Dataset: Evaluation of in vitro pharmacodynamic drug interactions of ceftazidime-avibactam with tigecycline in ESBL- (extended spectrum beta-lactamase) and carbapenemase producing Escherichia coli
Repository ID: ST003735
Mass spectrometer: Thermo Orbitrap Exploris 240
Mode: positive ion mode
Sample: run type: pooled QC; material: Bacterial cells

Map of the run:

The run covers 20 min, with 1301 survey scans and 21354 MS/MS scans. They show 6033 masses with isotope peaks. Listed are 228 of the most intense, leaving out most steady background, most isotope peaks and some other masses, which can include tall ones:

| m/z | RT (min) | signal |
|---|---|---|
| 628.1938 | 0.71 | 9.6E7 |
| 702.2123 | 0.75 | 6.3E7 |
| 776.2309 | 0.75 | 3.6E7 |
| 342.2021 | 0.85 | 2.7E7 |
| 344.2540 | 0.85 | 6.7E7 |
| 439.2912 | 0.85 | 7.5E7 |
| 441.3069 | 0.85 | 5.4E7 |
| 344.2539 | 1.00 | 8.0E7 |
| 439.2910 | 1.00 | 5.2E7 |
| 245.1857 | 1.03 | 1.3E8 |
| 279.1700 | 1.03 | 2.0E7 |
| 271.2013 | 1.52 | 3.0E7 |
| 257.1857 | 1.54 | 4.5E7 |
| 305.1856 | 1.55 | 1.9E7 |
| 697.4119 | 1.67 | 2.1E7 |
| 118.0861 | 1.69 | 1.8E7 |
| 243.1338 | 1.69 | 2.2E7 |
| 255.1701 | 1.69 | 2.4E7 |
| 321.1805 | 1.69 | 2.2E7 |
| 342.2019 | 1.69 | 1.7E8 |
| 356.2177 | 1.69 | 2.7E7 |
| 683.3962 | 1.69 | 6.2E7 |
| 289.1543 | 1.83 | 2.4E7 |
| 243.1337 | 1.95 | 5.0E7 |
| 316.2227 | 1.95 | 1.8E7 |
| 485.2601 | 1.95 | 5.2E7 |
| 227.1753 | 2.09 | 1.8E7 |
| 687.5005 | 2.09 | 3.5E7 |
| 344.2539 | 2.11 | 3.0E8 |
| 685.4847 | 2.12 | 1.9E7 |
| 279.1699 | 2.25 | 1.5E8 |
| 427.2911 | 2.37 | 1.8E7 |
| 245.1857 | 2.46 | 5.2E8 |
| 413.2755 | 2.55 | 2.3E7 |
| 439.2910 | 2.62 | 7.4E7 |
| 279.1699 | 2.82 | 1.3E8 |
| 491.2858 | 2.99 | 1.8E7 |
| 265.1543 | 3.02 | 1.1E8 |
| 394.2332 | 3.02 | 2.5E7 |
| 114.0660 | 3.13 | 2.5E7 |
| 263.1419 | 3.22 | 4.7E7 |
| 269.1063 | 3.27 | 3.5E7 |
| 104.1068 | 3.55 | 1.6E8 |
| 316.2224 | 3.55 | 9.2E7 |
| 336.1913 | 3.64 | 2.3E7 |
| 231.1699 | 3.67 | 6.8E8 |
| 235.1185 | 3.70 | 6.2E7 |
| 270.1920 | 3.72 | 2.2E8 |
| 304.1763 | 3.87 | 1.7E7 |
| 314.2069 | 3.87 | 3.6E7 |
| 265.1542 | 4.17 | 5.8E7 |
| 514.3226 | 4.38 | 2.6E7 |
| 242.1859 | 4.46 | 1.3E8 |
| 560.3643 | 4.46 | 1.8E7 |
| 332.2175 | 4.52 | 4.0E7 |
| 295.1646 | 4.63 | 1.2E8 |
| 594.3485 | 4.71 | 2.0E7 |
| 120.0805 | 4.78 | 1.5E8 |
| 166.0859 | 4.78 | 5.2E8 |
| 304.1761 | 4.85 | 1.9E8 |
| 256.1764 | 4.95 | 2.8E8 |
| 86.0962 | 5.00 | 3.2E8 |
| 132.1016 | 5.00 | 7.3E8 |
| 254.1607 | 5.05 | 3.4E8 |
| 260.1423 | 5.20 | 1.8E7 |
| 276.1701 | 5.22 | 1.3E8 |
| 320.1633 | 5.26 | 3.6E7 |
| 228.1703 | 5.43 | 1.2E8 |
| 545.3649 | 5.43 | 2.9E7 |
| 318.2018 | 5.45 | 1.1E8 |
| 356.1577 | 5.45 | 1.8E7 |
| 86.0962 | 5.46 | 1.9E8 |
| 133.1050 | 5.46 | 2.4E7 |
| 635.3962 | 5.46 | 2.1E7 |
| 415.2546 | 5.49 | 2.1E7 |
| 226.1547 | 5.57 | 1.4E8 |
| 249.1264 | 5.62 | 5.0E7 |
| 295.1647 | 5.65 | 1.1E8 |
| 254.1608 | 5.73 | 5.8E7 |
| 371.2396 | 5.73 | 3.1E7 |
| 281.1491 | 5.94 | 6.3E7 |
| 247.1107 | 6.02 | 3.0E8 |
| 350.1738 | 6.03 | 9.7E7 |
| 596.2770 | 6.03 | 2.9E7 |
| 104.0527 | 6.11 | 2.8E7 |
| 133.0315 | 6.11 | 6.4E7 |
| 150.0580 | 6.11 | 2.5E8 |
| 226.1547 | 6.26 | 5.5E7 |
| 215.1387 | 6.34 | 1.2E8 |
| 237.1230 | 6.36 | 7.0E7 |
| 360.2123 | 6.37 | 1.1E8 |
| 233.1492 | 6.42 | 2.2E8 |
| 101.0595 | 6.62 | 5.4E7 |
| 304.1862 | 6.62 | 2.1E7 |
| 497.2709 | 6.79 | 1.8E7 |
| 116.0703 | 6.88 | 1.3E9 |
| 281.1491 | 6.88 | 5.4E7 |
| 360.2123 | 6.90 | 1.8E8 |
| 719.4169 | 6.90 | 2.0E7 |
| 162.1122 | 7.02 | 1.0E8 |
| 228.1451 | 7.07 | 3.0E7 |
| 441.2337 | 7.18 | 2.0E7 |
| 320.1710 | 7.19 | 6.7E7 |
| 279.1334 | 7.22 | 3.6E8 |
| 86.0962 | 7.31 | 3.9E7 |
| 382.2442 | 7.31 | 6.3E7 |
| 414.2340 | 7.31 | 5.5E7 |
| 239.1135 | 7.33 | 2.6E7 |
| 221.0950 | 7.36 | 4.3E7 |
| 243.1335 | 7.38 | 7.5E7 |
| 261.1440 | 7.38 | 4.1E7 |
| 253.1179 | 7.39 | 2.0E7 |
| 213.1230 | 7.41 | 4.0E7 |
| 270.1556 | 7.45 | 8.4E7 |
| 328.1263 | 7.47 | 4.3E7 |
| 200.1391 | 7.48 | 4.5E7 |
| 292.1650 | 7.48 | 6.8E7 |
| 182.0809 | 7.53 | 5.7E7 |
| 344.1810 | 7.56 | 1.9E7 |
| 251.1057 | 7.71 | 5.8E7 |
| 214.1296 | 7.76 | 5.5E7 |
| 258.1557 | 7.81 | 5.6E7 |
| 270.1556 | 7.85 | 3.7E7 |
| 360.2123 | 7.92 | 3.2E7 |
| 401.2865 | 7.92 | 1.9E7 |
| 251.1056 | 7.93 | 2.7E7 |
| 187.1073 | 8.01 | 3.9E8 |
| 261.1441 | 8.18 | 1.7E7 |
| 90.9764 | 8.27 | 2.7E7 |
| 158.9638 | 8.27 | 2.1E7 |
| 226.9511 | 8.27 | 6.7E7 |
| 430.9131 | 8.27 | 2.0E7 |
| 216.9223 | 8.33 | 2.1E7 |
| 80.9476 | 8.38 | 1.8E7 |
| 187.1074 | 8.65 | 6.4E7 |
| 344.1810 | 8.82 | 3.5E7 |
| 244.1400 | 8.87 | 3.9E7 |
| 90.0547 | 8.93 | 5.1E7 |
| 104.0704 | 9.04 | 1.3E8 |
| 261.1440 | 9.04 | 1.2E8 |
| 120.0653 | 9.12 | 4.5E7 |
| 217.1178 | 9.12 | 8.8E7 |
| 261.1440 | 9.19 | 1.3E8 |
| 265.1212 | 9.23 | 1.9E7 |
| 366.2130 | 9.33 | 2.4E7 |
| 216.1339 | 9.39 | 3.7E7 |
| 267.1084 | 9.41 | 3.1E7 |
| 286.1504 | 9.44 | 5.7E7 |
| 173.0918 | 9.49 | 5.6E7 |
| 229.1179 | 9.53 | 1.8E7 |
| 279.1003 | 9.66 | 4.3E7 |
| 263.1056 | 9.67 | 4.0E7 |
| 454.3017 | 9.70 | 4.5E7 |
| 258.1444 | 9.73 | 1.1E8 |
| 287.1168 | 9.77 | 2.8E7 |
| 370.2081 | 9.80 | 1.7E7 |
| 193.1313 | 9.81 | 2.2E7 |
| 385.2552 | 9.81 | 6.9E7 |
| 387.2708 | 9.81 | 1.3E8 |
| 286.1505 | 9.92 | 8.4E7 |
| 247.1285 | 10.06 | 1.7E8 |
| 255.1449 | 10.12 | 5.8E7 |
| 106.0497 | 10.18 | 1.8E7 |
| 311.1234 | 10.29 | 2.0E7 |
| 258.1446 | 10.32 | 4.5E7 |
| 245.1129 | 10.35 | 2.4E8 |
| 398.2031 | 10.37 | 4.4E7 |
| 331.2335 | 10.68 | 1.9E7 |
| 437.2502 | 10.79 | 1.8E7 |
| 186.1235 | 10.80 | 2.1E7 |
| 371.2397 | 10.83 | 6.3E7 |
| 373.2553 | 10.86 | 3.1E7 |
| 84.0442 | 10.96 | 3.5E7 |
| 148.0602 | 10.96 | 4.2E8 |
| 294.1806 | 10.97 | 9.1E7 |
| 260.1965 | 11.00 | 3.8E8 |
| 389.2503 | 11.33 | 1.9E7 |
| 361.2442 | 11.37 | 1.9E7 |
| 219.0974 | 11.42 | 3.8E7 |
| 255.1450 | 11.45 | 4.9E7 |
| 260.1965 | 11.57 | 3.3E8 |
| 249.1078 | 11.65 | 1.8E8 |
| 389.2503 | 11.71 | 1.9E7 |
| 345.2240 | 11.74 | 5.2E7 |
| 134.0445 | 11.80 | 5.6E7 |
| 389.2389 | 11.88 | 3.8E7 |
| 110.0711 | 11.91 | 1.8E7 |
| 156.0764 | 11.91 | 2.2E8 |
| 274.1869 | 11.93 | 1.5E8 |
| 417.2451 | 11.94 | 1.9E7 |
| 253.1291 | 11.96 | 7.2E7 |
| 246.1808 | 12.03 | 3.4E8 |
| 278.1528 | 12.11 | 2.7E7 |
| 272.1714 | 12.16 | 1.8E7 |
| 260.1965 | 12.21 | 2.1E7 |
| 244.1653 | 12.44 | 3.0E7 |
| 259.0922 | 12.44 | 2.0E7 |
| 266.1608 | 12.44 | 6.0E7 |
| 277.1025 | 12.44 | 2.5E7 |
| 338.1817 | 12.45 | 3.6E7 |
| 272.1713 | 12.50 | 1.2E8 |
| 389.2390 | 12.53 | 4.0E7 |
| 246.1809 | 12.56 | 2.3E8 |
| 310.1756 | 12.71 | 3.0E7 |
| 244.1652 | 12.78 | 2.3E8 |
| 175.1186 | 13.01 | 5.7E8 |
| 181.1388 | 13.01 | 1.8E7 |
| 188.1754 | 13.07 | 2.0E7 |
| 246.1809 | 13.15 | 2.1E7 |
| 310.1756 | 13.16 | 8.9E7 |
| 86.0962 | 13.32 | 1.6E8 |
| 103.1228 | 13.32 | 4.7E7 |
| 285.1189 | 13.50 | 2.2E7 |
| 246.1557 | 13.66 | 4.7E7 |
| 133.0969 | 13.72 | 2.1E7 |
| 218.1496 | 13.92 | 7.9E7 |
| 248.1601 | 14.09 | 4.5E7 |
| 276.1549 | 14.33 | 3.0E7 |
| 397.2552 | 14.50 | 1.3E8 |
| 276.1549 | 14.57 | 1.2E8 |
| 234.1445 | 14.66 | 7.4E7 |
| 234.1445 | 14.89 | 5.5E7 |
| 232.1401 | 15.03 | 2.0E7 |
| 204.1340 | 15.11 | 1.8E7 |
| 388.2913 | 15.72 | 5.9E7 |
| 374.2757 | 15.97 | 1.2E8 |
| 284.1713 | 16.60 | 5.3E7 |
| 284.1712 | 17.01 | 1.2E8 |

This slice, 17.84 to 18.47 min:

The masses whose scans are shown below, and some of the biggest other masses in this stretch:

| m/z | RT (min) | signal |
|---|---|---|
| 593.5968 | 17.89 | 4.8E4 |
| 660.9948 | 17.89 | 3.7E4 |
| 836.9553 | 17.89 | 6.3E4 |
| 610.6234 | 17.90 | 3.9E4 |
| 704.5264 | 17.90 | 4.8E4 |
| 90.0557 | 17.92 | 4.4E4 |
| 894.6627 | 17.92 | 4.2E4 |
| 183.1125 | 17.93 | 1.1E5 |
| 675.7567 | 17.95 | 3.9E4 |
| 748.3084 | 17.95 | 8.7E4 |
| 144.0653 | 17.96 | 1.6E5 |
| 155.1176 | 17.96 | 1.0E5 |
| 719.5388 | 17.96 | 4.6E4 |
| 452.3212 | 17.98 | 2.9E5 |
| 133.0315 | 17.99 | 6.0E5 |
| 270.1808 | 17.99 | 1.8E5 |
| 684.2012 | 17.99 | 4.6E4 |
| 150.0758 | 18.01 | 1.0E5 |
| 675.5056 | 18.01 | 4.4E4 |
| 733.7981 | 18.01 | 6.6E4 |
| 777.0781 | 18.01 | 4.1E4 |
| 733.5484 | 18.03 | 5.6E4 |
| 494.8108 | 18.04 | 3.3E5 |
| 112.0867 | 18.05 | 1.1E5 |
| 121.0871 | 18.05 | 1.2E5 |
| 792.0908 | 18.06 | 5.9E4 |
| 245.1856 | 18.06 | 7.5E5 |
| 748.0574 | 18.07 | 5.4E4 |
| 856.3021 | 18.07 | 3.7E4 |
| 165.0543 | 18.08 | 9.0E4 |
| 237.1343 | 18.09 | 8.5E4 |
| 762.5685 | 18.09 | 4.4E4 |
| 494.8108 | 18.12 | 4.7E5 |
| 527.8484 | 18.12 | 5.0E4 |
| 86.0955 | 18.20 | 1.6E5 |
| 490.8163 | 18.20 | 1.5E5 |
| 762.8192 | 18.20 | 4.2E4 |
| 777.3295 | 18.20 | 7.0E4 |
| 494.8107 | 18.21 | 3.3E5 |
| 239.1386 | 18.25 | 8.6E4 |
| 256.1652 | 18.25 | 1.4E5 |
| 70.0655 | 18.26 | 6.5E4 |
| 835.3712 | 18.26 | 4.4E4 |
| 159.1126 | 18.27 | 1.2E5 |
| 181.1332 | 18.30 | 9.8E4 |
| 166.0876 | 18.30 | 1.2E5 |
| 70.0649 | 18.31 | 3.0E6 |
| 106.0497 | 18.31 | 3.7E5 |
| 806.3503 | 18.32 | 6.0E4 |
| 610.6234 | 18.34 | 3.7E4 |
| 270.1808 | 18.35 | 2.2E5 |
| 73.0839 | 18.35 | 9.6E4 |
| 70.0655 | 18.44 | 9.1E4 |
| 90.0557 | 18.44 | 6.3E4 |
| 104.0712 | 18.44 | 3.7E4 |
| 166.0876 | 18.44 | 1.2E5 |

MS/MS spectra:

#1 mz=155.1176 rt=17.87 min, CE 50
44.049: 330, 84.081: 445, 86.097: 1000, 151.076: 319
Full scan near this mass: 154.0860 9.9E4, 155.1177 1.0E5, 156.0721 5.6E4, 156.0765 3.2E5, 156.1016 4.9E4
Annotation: Composition C8H15N2O+; not identified further. Confidence 0.99.
Assigned peaks: m/z 44.049 C2H6N+ | m/z 84.081 C5H10N+ (C3H5NO lost) | m/z 86.097 C5H12N+ (C3H3NO lost)

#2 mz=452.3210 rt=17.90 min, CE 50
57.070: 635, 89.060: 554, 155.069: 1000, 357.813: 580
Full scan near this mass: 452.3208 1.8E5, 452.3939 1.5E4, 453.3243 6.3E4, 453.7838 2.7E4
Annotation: [M+NH4]+ of C22H42O8; a weak lead is Bis[2-(2-butoxyethoxy)ethyl] hexandioate, CCCCOCCOCCOC(=O)CCCCC(=O)OCCOCCOCCCC or something close to it. Confidence 0.56.
Assigned peaks: m/z 57.070 C4H9+ | m/z 89.060 C4H9O2+ | m/z 155.069 C8H11O3+
Chance of each structure for C22H42O8 [M+NH4]+: Bis[2-(2-butoxyethoxy)ethyl] hexandioate, CCCCOCCOCCOC(=O)CCCCC(=O)OCCOCCOCCCC, p=42% | CCCCCCCCCCCC(=O)OCC(O)C1OCC(OCCO)C1OCCO, p=3% | other, p=55%

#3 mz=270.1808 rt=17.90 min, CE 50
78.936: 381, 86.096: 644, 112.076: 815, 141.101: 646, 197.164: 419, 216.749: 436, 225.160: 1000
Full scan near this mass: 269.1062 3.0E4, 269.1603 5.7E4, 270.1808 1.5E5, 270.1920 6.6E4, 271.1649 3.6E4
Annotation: Best ion formula, uncertain: C13H24N3O3+. Confidence 0.57.
Assigned peaks: m/z 86.096 C5H12N+ | m/z 112.076 C6H10NO+ | m/z 141.101 C7H13N2O+ | m/z 197.164 C11H21N2O+ (C2H3NO2 lost) | m/z 225.160 C12H21N2O2+ (CH3NO lost)

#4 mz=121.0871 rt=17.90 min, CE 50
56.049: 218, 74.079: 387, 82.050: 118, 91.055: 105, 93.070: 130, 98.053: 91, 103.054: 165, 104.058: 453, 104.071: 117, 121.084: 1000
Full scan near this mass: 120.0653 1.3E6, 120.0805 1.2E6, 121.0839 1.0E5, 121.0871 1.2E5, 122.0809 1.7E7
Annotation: Fragments with one fitting formula: 93.070 C7H9+, 56.049 C3H6N+. The spectrum may be mixed.

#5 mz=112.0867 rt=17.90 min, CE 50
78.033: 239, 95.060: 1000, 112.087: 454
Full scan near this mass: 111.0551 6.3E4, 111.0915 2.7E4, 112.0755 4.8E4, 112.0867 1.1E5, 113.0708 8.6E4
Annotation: C5H10N3+; most likely C5H9N3 as [M+H]+. No structure assigned. This scan alone may not settle the call. Confidence 0.71.
Assigned peaks: m/z 95.060 C5H7N2+ (NH3 lost) | m/z 112.087 precursor
Chance of each structure for C5H9N3 [M+H]+: Histamine, NCCc1c[nH]cn1, p=33% | Betazole, NCCc1ccn[nH]1, p=4% | other, p=63%

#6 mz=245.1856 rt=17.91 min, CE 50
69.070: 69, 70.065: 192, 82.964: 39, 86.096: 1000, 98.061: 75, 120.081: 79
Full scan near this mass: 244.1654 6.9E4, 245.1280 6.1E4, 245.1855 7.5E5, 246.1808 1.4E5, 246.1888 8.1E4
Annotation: [M+H]+ of C12H24N2O3; a weak lead is H-Leu-Ile-OH, CCC(C)C(NC(=O)C(N)CC(C)C)C(=O)O or something close to it. Confidence 0.57. Class: Carboxylic acids and derivatives.
Assigned peaks: m/z 69.070 C5H9+ | m/z 70.065 C4H8N+ | m/z 86.096 C5H12N+ | m/z 98.061 C5H8NO+ | m/z 120.081 C8H10N+

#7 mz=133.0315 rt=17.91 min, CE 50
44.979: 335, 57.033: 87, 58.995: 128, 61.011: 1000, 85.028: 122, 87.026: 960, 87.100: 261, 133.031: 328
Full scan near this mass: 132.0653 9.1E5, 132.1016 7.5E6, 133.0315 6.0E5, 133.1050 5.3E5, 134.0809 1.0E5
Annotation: C5H9O2S+; most likely C5H8O2S as [M+H]+. No structure assigned. Confidence 0.73. The spectrum may be mixed.
Assigned peaks: m/z 44.979 CHS+ (C4H8O2 lost) | m/z 57.033 C3H5O+ (C2H4OS lost) | m/z 58.995 C2H3S+ (C3H6O2 lost) | m/z 61.011 C2H5S+ (C3H4O2 lost) | m/z 85.028 C4H5O2+ (CH4S lost) | m/z 87.026 C4H7S+ (CH2O2 lost) | m/z 133.031 precursor
Chance of each structure for C5H8O2S [M+H]+: 3-methylsulfanyloxolan-2-one, CSC1CCOC1=O, p=19% | other, p=81%

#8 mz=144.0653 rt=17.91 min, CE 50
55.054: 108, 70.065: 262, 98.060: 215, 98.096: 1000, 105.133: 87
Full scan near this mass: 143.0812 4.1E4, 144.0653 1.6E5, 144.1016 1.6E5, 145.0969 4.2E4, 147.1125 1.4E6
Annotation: C6H10NO3+; most likely C6H9NO3 as [M+H]+. No structure assigned. Much of the strong signal is not assigned to this ion. The spectrum may be mixed.

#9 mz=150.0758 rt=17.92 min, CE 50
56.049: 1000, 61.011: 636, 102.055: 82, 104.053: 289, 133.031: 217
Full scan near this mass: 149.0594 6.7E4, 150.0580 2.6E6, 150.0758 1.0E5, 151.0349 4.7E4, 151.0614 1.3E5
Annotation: C5H12NO4+; most likely C5H11NO4 as [M+H]+. No structure assigned. Much of the strong signal is not assigned to this ion. The spectrum may be mixed.

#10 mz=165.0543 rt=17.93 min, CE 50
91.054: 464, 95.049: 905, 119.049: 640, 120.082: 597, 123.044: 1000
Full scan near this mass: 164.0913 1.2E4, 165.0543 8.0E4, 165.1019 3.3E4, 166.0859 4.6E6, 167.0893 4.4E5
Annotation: Formula only (level 4): ion C9H9O3+; adduct uncertain.
Assigned peaks: m/z 91.054 C7H7+ (C2H2O3 lost) | m/z 95.049 C6H7O+ (C3H2O2 lost) | m/z 119.049 C8H7O+ (CH2O2 lost) | m/z 123.044 C7H7O2+ (C2H2O lost)

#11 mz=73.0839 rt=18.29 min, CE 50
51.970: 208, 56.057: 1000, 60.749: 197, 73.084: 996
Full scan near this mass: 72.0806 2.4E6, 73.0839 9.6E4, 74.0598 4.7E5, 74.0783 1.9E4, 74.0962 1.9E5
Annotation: Composition C4H10N+; not identified further. What was isolated is the M+1 isotope of that ion.

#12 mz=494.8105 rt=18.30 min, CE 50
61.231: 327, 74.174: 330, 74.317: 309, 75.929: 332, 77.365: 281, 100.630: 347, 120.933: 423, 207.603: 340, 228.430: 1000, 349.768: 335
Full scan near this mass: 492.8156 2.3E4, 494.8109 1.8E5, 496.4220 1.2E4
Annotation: Reads as inorganic or metal-containing ion. This scan alone may not settle the call. Confidence 0.78.

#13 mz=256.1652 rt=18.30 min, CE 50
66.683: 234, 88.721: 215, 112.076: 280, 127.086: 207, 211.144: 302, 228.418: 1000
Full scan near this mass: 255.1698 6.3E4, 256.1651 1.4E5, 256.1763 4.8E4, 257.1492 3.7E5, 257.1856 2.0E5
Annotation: Best ion formula, uncertain: C12H22N3O3+. Much of the strong signal is not assigned to this ion.

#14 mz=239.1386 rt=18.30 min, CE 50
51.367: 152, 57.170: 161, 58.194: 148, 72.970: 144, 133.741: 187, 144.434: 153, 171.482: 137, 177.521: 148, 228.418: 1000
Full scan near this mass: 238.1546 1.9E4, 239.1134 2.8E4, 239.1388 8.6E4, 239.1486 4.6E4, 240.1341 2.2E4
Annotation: Composition C12H19N2O3+; not identified further. This scan alone may not settle the call. Much of the strong signal is not assigned to this ion.

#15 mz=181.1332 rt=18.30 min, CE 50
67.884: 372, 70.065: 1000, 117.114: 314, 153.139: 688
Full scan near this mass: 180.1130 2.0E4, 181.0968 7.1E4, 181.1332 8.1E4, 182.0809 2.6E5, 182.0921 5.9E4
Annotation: C10H17N2O+; most likely C10H16N2O as [M+H]+. No structure assigned. Confidence 0.78.
Assigned peaks: m/z 70.065 C4H8N+ | m/z 153.139 C9H17N2+ (CO lost)
Chance of each structure for C10H16N2O [M+H]+: Smipine, O=CN1CCCCC1C1=NCCC1, p=21% | 2-(3,4-dihydro-2H-pyrrol-4-yl)piperidine-1-carbaldehyde, O=CN1CCCCC1C1C=NCC1, p=7% | other, p=72%

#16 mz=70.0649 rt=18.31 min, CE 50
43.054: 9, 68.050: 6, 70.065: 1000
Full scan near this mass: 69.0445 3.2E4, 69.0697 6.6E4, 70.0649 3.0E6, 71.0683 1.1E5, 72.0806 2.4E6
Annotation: Composition C4H8N+; not identified further. Confidence 0.99.
Assigned peaks: m/z 43.054 C3H7+ (HCN lost) | m/z 70.065 precursor

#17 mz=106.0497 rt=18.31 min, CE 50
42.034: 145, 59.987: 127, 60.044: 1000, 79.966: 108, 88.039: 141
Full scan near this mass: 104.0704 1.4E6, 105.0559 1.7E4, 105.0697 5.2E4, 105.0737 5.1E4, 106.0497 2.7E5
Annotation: [M+H]+ of C3H7NO3, probably SERINE, NC(CO)C(=O)O. Confidence 0.72. Class: Carboxylic acids and derivatives.
Assigned peaks: m/z 42.034 C2H4N+ (CH2O2 + H2O lost) | m/z 60.044 C2H6NO+ (CH2O2 lost) | m/z 88.039 C3H6NO2+ (H2O lost)
Chance of each structure for C3H7NO3 [M+H]+: SERINE, NC(CO)C(=O)O, p=72% | other, p=28%

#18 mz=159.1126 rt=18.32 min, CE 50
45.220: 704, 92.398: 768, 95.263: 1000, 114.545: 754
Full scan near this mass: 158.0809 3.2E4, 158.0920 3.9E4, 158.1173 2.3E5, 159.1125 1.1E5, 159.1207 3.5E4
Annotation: Composition C7H15N2O2+; not identified further. This scan alone may not settle the call. Much of the strong signal is not assigned to this ion.

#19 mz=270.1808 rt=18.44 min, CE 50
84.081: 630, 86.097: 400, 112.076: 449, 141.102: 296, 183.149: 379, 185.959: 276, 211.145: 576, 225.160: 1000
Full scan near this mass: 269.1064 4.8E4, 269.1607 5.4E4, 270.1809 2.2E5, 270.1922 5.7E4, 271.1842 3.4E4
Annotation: Composition C13H24N3O3+; not identified further. Confidence 0.94. Class: Carboxylic acids and derivatives.
Assigned peaks: m/z 84.081 C5H10N+ | m/z 86.097 C5H12N+ | m/z 112.076 C6H10NO+ | m/z 141.102 C7H13N2O+ | m/z 183.149 C10H19N2O+ (C3H5NO2 lost) | m/z 211.145 C11H19N2O2+ (C2H5NO lost) | m/z 225.160 C12H21N2O2+ (CH3NO lost)

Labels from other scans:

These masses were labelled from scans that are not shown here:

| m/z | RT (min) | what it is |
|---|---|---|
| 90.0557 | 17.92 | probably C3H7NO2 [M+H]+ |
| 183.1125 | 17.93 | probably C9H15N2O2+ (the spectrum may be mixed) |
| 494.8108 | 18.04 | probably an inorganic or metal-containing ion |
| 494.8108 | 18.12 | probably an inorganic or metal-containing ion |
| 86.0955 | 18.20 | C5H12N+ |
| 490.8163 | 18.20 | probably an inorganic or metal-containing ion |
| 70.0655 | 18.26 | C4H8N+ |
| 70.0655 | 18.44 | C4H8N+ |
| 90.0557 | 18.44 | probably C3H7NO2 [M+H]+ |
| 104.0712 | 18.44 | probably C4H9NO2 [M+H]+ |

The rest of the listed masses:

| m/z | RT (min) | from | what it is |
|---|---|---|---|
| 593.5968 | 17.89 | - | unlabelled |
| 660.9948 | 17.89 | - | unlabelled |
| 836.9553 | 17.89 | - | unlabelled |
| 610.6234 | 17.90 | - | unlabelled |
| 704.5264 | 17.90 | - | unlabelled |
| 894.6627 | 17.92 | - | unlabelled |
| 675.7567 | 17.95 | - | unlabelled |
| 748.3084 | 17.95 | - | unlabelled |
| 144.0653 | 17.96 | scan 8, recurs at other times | probably C6H9NO3 [M+H]+ (the spectrum may be mixed) (perhaps background, or a peak's tail) |
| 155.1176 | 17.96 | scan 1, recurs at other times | C8H15N2O+ (perhaps background, or a peak's tail) |
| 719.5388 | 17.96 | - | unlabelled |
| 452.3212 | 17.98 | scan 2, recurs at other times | tentatively Bis[2-(2-butoxyethoxy)ethyl] hexandioate or an isomer, C22H42O8 [M+NH4]+, usually a lab contaminant (perhaps background, or a peak's tail) |
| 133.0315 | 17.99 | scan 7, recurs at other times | probably C5H8O2S [M+H]+ (the spectrum may be mixed) (perhaps background, or a peak's tail) |
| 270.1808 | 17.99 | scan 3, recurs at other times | tentatively C13H24N3O3+ (perhaps background, or a peak's tail) |
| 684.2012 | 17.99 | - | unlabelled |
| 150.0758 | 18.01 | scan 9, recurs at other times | probably C5H11NO4 [M+H]+ (the spectrum may be mixed) (perhaps background, or a peak's tail) |
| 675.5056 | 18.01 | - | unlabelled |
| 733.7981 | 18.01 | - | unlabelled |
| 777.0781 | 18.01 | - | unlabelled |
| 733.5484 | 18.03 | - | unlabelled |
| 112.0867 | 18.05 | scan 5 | probably C5H9N3 [M+H]+ |
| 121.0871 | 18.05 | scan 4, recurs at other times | unlabelled (perhaps background, or a peak's tail) |
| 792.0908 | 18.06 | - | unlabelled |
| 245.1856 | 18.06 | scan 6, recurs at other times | tentatively H-Leu-Ile-OH or an isomer, C12H24N2O3 [M+H]+ (perhaps background, or a peak's tail) |
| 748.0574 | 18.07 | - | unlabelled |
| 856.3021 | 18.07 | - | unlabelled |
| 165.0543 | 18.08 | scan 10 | C9H9O3+ |
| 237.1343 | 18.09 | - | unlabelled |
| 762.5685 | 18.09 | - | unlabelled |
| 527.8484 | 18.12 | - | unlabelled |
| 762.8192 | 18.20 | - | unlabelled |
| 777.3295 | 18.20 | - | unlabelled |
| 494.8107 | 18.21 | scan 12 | probably an inorganic or metal-containing ion |
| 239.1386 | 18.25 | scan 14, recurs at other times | probably C12H19N2O3+ (the spectrum may be mixed) (perhaps background, or a peak's tail) |
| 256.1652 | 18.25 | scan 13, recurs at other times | tentatively C12H22N3O3+ (the spectrum may be mixed) (perhaps background, or a peak's tail) |
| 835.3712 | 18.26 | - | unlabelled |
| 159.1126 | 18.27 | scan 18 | probably C7H15N2O2+ (the spectrum may be mixed) |
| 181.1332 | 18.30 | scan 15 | probably C10H16N2O [M+H]+ |
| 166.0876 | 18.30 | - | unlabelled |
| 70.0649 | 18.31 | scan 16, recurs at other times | C4H8N+ (perhaps background, or a peak's tail) |
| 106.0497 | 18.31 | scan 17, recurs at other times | likely SERINE, C3H7NO3 [M+H]+ (perhaps background, or a peak's tail) |
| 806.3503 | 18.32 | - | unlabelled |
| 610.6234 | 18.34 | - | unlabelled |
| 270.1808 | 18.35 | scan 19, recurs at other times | C13H24N3O3+ (perhaps background, or a peak's tail) |
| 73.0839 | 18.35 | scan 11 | perhaps an isotope peak of C4H10N+ |
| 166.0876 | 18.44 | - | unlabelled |